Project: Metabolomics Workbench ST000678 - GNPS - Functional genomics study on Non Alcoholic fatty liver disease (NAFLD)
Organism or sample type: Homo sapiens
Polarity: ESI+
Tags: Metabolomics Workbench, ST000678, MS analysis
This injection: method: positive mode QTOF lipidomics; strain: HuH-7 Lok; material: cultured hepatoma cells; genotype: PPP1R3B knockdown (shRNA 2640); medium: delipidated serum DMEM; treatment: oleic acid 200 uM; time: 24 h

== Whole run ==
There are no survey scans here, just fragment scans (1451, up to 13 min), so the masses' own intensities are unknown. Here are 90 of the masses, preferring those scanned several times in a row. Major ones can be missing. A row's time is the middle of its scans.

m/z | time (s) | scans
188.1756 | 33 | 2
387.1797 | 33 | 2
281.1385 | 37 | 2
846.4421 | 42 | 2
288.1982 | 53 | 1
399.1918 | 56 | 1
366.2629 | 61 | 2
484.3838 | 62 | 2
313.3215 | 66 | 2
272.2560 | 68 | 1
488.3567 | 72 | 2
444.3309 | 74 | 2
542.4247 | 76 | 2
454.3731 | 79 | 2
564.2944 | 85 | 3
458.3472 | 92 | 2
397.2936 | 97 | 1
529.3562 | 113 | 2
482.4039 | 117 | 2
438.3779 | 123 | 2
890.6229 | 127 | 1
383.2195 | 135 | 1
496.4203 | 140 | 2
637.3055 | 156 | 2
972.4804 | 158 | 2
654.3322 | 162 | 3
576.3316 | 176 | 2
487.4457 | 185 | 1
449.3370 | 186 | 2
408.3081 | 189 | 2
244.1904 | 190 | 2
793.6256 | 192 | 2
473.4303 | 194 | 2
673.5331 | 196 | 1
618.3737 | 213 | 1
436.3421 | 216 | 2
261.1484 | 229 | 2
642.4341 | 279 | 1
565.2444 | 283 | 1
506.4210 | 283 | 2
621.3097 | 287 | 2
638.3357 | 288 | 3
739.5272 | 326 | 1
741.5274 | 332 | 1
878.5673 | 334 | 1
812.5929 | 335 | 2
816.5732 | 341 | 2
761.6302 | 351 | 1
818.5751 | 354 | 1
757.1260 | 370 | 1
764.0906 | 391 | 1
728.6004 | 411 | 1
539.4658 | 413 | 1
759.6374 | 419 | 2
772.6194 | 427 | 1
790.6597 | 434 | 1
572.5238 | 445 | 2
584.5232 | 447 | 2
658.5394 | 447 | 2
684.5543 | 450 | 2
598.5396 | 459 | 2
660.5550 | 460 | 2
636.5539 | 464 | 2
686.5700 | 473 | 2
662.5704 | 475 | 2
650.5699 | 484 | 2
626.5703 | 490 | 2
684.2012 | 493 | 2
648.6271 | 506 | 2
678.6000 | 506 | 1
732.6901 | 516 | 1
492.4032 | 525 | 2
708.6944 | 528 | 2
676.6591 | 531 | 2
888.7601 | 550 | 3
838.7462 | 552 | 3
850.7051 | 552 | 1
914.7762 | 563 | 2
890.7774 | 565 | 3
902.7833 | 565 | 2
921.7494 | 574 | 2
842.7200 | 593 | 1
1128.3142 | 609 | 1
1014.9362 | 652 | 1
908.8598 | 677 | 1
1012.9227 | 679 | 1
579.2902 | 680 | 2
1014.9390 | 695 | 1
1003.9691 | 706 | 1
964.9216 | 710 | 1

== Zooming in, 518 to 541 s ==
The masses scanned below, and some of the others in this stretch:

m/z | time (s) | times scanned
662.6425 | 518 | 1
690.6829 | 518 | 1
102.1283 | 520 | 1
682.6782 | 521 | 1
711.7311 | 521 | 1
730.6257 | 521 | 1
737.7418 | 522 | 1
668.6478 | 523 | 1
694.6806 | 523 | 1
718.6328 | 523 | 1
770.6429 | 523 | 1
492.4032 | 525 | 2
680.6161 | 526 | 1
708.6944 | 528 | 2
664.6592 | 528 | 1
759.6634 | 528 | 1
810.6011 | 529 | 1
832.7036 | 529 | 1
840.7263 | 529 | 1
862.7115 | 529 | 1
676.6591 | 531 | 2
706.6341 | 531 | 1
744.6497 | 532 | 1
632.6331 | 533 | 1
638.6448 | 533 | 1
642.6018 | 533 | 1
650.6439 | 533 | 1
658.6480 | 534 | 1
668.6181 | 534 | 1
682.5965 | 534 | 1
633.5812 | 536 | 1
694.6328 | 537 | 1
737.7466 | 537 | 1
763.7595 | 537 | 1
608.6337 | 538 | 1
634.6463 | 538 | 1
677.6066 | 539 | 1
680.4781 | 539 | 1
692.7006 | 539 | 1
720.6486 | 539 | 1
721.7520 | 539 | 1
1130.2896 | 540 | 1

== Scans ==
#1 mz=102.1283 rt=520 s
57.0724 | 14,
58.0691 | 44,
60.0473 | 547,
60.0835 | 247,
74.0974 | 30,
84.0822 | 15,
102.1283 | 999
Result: Tentative composition C6H16N+.

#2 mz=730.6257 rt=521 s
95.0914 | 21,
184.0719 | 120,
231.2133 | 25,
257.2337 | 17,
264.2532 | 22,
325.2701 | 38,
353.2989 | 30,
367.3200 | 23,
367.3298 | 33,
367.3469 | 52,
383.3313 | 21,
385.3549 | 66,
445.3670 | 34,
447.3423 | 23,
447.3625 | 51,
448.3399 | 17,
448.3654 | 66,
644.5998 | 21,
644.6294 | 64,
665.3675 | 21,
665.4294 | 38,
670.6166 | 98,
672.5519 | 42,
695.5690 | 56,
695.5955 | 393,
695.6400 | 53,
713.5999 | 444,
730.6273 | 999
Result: Mass differences fit NH3 to 713.5999, C3H2O3 to 644.6294.

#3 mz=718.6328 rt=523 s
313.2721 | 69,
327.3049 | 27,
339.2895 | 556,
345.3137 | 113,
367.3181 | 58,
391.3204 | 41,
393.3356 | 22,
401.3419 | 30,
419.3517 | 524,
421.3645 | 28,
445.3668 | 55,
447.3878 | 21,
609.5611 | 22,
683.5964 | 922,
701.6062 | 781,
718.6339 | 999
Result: [M+NH4]+ of DG 18:1_24:3, C45H80O5 (rule-based lipid annotation).
Fragment ions:
m/z 718.6339 C45H84NO5+ precursor
m/z 701.6062 C45H81O5+ (NH3 lost)
m/z 683.5964 C45H79O4+ (H2O + NH3 lost)
m/z 445.3668 C29H49O3+
m/z 419.3517 C27H47O3+
m/z 391.3204 C25H43O3+
m/z 367.3181 C23H43O3+
m/z 345.3137 C24H41O+
m/z 339.2895 C21H39O3+
m/z 313.2721 C19H37O3+

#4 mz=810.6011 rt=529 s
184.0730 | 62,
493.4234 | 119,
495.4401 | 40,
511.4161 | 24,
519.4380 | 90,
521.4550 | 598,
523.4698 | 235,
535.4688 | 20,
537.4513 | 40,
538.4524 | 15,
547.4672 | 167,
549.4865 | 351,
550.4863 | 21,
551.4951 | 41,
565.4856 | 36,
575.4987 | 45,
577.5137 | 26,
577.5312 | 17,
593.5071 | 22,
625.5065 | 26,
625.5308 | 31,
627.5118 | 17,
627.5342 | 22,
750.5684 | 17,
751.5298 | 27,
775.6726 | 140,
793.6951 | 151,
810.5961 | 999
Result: Tentatively the lipid PC 38:4 (C46H84NO8P, [M+H]+). The call may need more than this one scan. Confidence 0.53.
Fragment ions:
m/z 810.5961 C46H85NO8P+ precursor
m/z 751.5298 C43H76O8P+ (C3H9N lost)
m/z 549.4865 C35H65O4+
m/z 537.4513 C33H61O5+
m/z 523.4698 C33H63O4+
m/z 521.4550 C33H61O4+
m/z 519.4380 C33H59O4+
m/z 495.4401 C31H59O4+
m/z 493.4234 C31H57O4+
m/z 184.0730 C5H15NO4P+

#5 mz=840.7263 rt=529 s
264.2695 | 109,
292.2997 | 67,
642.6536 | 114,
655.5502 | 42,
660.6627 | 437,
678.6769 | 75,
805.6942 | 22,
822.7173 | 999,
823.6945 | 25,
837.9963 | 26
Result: C50H98NO8+; most likely C50H97NO8 as [M+H]+. No structure assigned. Confidence 0.99.
Fragment ions:
m/z 822.7173 C50H96NO7+ (H2O lost)
m/z 678.6769 C44H88NO3+
m/z 660.6627 C44H86NO2+
m/z 655.5502 C39H75O7+
m/z 642.6536 C44H84NO+
m/z 292.2997 C20H38N+
m/z 264.2695 C18H34N+

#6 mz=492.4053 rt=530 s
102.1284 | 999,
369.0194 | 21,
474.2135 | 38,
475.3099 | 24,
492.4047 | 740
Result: Tentative composition C30H54NO4+. This scan alone may not settle the call. Confidence 0.70.
Fragment ions:
m/z 492.4047 C30H54NO4+ precursor
m/z 102.1284 C6H16N+

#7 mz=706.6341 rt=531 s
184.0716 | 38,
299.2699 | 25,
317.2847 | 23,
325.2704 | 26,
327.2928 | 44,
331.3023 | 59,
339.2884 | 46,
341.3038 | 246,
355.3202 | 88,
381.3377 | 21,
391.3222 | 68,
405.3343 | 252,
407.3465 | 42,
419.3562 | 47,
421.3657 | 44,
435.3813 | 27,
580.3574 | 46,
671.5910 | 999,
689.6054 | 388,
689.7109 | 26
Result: [M+NH4]+ of DG 41:3, C44H80O5 (rule-based lipid annotation). Sum composition; the individual chains are not resolved.
Fragment ions:
m/z 689.6054 C44H81O5+ (NH3 lost)
m/z 421.3657 C27H49O3+
m/z 405.3343 C26H45O3+
m/z 391.3222 C25H43O3+
m/z 355.3202 C22H43O3+
m/z 341.3038 C21H41O3+
m/z 339.2884 C21H39O3+

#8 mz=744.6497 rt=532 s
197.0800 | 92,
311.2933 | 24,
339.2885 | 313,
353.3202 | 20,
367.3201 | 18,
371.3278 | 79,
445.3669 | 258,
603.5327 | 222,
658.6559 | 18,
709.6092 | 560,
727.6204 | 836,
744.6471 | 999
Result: Lipid: DG 18:1_26:4 (C47H82O5, [M+NH4]+).
Fragment ions:
m/z 744.6471 C47H86NO5+ precursor
m/z 727.6204 C47H83O5+ (NH3 lost)
m/z 709.6092 C47H81O4+ (H2O + NH3 lost)
m/z 603.5327 C39H71O4+
m/z 445.3669 C29H49O3+
m/z 339.2885 C21H39O3+
m/z 197.0800 C10H13O4+

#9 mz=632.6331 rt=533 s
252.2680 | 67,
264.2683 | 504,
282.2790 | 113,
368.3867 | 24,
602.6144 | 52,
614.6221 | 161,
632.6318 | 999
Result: The ion is C42H82NO2+. Confidence 1.00. Class: Sphingolipids.
Fragment ions:
m/z 632.6318 C42H82NO2+ precursor
m/z 614.6221 C42H80NO+ (H2O lost)
m/z 368.3867 C24H50NO+
m/z 282.2790 C18H36NO+
m/z 264.2683 C18H34N+
m/z 252.2680 C17H34N+

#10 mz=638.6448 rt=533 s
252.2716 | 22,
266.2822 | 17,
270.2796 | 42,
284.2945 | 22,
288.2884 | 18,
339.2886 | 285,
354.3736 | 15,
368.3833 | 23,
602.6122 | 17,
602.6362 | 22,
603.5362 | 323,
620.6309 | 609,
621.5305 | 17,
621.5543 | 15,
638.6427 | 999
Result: C41H84NO3+; most likely C41H83NO3 as [M+H]+. No structure assigned. Confidence 0.99. Class: Sphingolipids.
Fragment ions:
m/z 638.6427 C41H84NO3+ precursor
m/z 620.6309 C41H82NO2+ (H2O lost)
m/z 339.2886 C21H39O3+
m/z 270.2796 C17H36NO+

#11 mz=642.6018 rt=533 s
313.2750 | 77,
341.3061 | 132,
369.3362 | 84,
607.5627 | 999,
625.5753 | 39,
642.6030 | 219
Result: Tentative composition C39H80NO5+.
Fragment ions:
m/z 642.6030 C39H80NO5+ precursor
m/z 607.5627 C39H75O4+ (H2O + NH3 lost)
m/z 369.3362 C23H45O3+
m/z 341.3061 C21H41O3+
m/z 313.2750 C19H37O3+

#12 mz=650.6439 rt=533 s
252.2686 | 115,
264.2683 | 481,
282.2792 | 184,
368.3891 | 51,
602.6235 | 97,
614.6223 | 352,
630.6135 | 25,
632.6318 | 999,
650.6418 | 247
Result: ceramide; Cer 18:1;O2/24:0; C42H83NO3; [M+H]+.
Fragment ions:
m/z 650.6418 C42H84NO3+ precursor
m/z 632.6318 C42H82NO2+ (H2O lost)
m/z 614.6223 C42H80NO+ (2 H2O lost)
m/z 602.6235 C41H80NO+ (CH4O2 lost)
m/z 368.3891 C24H50NO+
m/z 282.2792 C18H36NO+
m/z 264.2683 C18H34N+
m/z 252.2686 C17H34N+

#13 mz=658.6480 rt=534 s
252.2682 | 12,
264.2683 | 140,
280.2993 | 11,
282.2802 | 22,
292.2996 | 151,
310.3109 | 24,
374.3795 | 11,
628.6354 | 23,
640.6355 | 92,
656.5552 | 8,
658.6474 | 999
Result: The ion is C44H84NO2+. Confidence 1.00. Class: Sphingolipids.
Fragment ions:
m/z 658.6474 C44H84NO2+ precursor
m/z 640.6355 C44H82NO+ (H2O lost)
m/z 628.6354 C43H82NO+ (CH2O lost)
m/z 374.3795 C26H48N+
m/z 310.3109 C20H40NO+
m/z 292.2996 C20H38N+
m/z 282.2802 C18H36NO+
m/z 280.2993 C19H38N+
m/z 264.2683 C18H34N+
m/z 252.2682 C17H34N+

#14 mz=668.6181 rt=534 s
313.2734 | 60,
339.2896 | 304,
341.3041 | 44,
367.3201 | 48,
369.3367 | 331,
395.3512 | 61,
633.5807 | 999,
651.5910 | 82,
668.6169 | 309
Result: Lipid: DG 18:1_20:0 (C41H78O5, [M+NH4]+).
Fragment ions:
m/z 668.6169 C41H82NO5+ precursor
m/z 651.5910 C41H79O5+ (NH3 lost)
m/z 633.5807 C41H77O4+ (H2O + NH3 lost)
m/z 395.3512 C25H47O3+
m/z 369.3367 C23H45O3+
m/z 367.3201 C23H43O3+
m/z 341.3041 C21H41O3+
m/z 339.2896 C21H39O3+
m/z 313.2734 C19H37O3+

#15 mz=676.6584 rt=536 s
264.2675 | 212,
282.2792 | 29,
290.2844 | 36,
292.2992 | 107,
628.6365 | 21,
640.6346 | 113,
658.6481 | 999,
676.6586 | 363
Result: The ion is C44H86NO3+. Confidence 0.99.
Fragment ions:
m/z 676.6586 C44H86NO3+ precursor
m/z 658.6481 C44H84NO2+ (H2O lost)
m/z 640.6346 C44H82NO+ (2 H2O lost)
m/z 292.2992 C20H38N+
m/z 264.2675 C18H34N+

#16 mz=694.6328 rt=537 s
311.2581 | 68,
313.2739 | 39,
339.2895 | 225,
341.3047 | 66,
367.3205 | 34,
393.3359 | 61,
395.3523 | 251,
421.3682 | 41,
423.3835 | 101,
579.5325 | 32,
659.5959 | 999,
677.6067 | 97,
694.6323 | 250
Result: Level 3: DG 40:2 | C43H80O5 | [M+NH4]+.
Fragment ions:
m/z 694.6323 C43H84NO5+ precursor
m/z 677.6067 C43H81O5+ (NH3 lost)
m/z 659.5959 C43H79O4+ (H2O + NH3 lost)
m/z 423.3835 C27H51O3+
m/z 421.3682 C27H49O3+
m/z 395.3523 C25H47O3+
m/z 393.3359 C25H45O3+
m/z 341.3047 C21H41O3+
m/z 339.2895 C21H39O3+
m/z 311.2581 C19H35O3+

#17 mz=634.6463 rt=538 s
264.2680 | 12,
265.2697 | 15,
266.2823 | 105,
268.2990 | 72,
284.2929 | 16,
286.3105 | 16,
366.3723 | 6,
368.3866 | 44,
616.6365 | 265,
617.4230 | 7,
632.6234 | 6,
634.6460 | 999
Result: The ion is C42H84NO2+. Confidence 1.00.
Fragment ions:
m/z 634.6460 C42H84NO2+ precursor
m/z 616.6365 C42H82NO+ (H2O lost)
m/z 368.3866 C24H50NO+
m/z 286.3105 C18H40NO+
m/z 284.2929 C18H38NO+
m/z 268.2990 C18H38N+
m/z 264.2680 C18H34N+

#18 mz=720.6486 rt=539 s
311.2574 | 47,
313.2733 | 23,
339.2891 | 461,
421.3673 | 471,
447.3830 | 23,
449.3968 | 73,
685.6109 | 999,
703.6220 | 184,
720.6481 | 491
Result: The fragments point to diacylglycerol: DG 18:1_24:2, C45H82O5, [M+NH4]+.
Fragment ions:
m/z 720.6481 C45H86NO5+ precursor
m/z 703.6220 C45H83O5+ (NH3 lost)
m/z 685.6109 C45H81O4+ (H2O + NH3 lost)
m/z 449.3968 C29H53O3+
m/z 421.3673 C27H49O3+
m/z 339.2891 C21H39O3+
m/z 311.2574 C19H35O3+

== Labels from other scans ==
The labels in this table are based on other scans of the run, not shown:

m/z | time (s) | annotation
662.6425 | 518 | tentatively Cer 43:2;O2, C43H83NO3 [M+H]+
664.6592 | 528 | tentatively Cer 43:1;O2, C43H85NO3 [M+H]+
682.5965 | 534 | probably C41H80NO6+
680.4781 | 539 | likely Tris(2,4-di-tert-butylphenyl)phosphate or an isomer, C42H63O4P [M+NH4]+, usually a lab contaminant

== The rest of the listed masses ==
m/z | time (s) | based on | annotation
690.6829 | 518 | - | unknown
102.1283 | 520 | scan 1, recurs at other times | tentatively C6H16N+ (perhaps background, or a peak's tail)
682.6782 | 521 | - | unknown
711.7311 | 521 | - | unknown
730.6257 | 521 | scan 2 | unknown
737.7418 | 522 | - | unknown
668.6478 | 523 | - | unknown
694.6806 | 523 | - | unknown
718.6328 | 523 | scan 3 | DG 18:1_24:3, C45H80O5 [M+NH4]+
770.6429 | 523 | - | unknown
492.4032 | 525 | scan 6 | tentatively C30H54NO4+
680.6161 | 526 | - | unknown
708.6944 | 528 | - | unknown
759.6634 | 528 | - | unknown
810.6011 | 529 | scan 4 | tentatively PC 38:4, C46H84NO8P [M+H]+
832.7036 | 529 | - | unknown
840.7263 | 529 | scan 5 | probably C50H97NO8 [M+H]+
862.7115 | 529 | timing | probably [M+Na]+ of the molecule that gives 840.7263 (C50H97NO8)
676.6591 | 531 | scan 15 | C44H86NO3+
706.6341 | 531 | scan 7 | DG 41:3, C44H80O5 [M+NH4]+
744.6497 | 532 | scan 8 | DG 18:1_26:4, C47H82O5 [M+NH4]+
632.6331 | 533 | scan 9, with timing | probably [M+H-H2O]+ of the molecule that gives 650.6439 (Cer 18:1;O2/24:0)
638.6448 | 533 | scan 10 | probably C41H83NO3 [M+H]+
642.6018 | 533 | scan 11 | tentatively C39H80NO5+
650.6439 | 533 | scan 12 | Cer 18:1;O2/24:0, C42H83NO3 [M+H]+
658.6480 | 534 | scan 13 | C44H84NO2+
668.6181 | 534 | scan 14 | DG 18:1_20:0, C41H78O5 [M+NH4]+
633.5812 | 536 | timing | probably [M+H-H2O]+ of the molecule that gives 668.6181 (DG 18:1_20:0)
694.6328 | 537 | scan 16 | DG 40:2, C43H80O5 [M+NH4]+
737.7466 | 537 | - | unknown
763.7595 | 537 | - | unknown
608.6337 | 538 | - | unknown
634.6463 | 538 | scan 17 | C42H84NO2+
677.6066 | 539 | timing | probably [M+H]+ of the molecule that gives 694.6328 (DG 40:2)
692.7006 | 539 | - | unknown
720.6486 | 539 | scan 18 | DG 18:1_24:2, C45H82O5 [M+NH4]+
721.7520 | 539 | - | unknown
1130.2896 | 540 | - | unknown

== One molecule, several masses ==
- At 529 s, 2 masses probably come from one molecule, C50H97NO8: 840.7263 [M+H]+ and 862.7115 [M+Na]+.
- At 533 s, 2 masses probably come from one molecule, Cer 18:1;O2/24:0 (C42H83NO3): 650.6439 [M+H]+ and 632.6331 [M+H-H2O]+.
- At 534 s, 2 masses probably come from one molecule, DG 18:1_20:0 (C41H78O5): 668.6181 [M+NH4]+ and 633.5812 [M+H-H2O]+.
- At 537 s, 2 masses probably come from one molecule, DG 40:2 (C43H80O5): 694.6328 [M+NH4]+ and 677.6066 [M+H]+.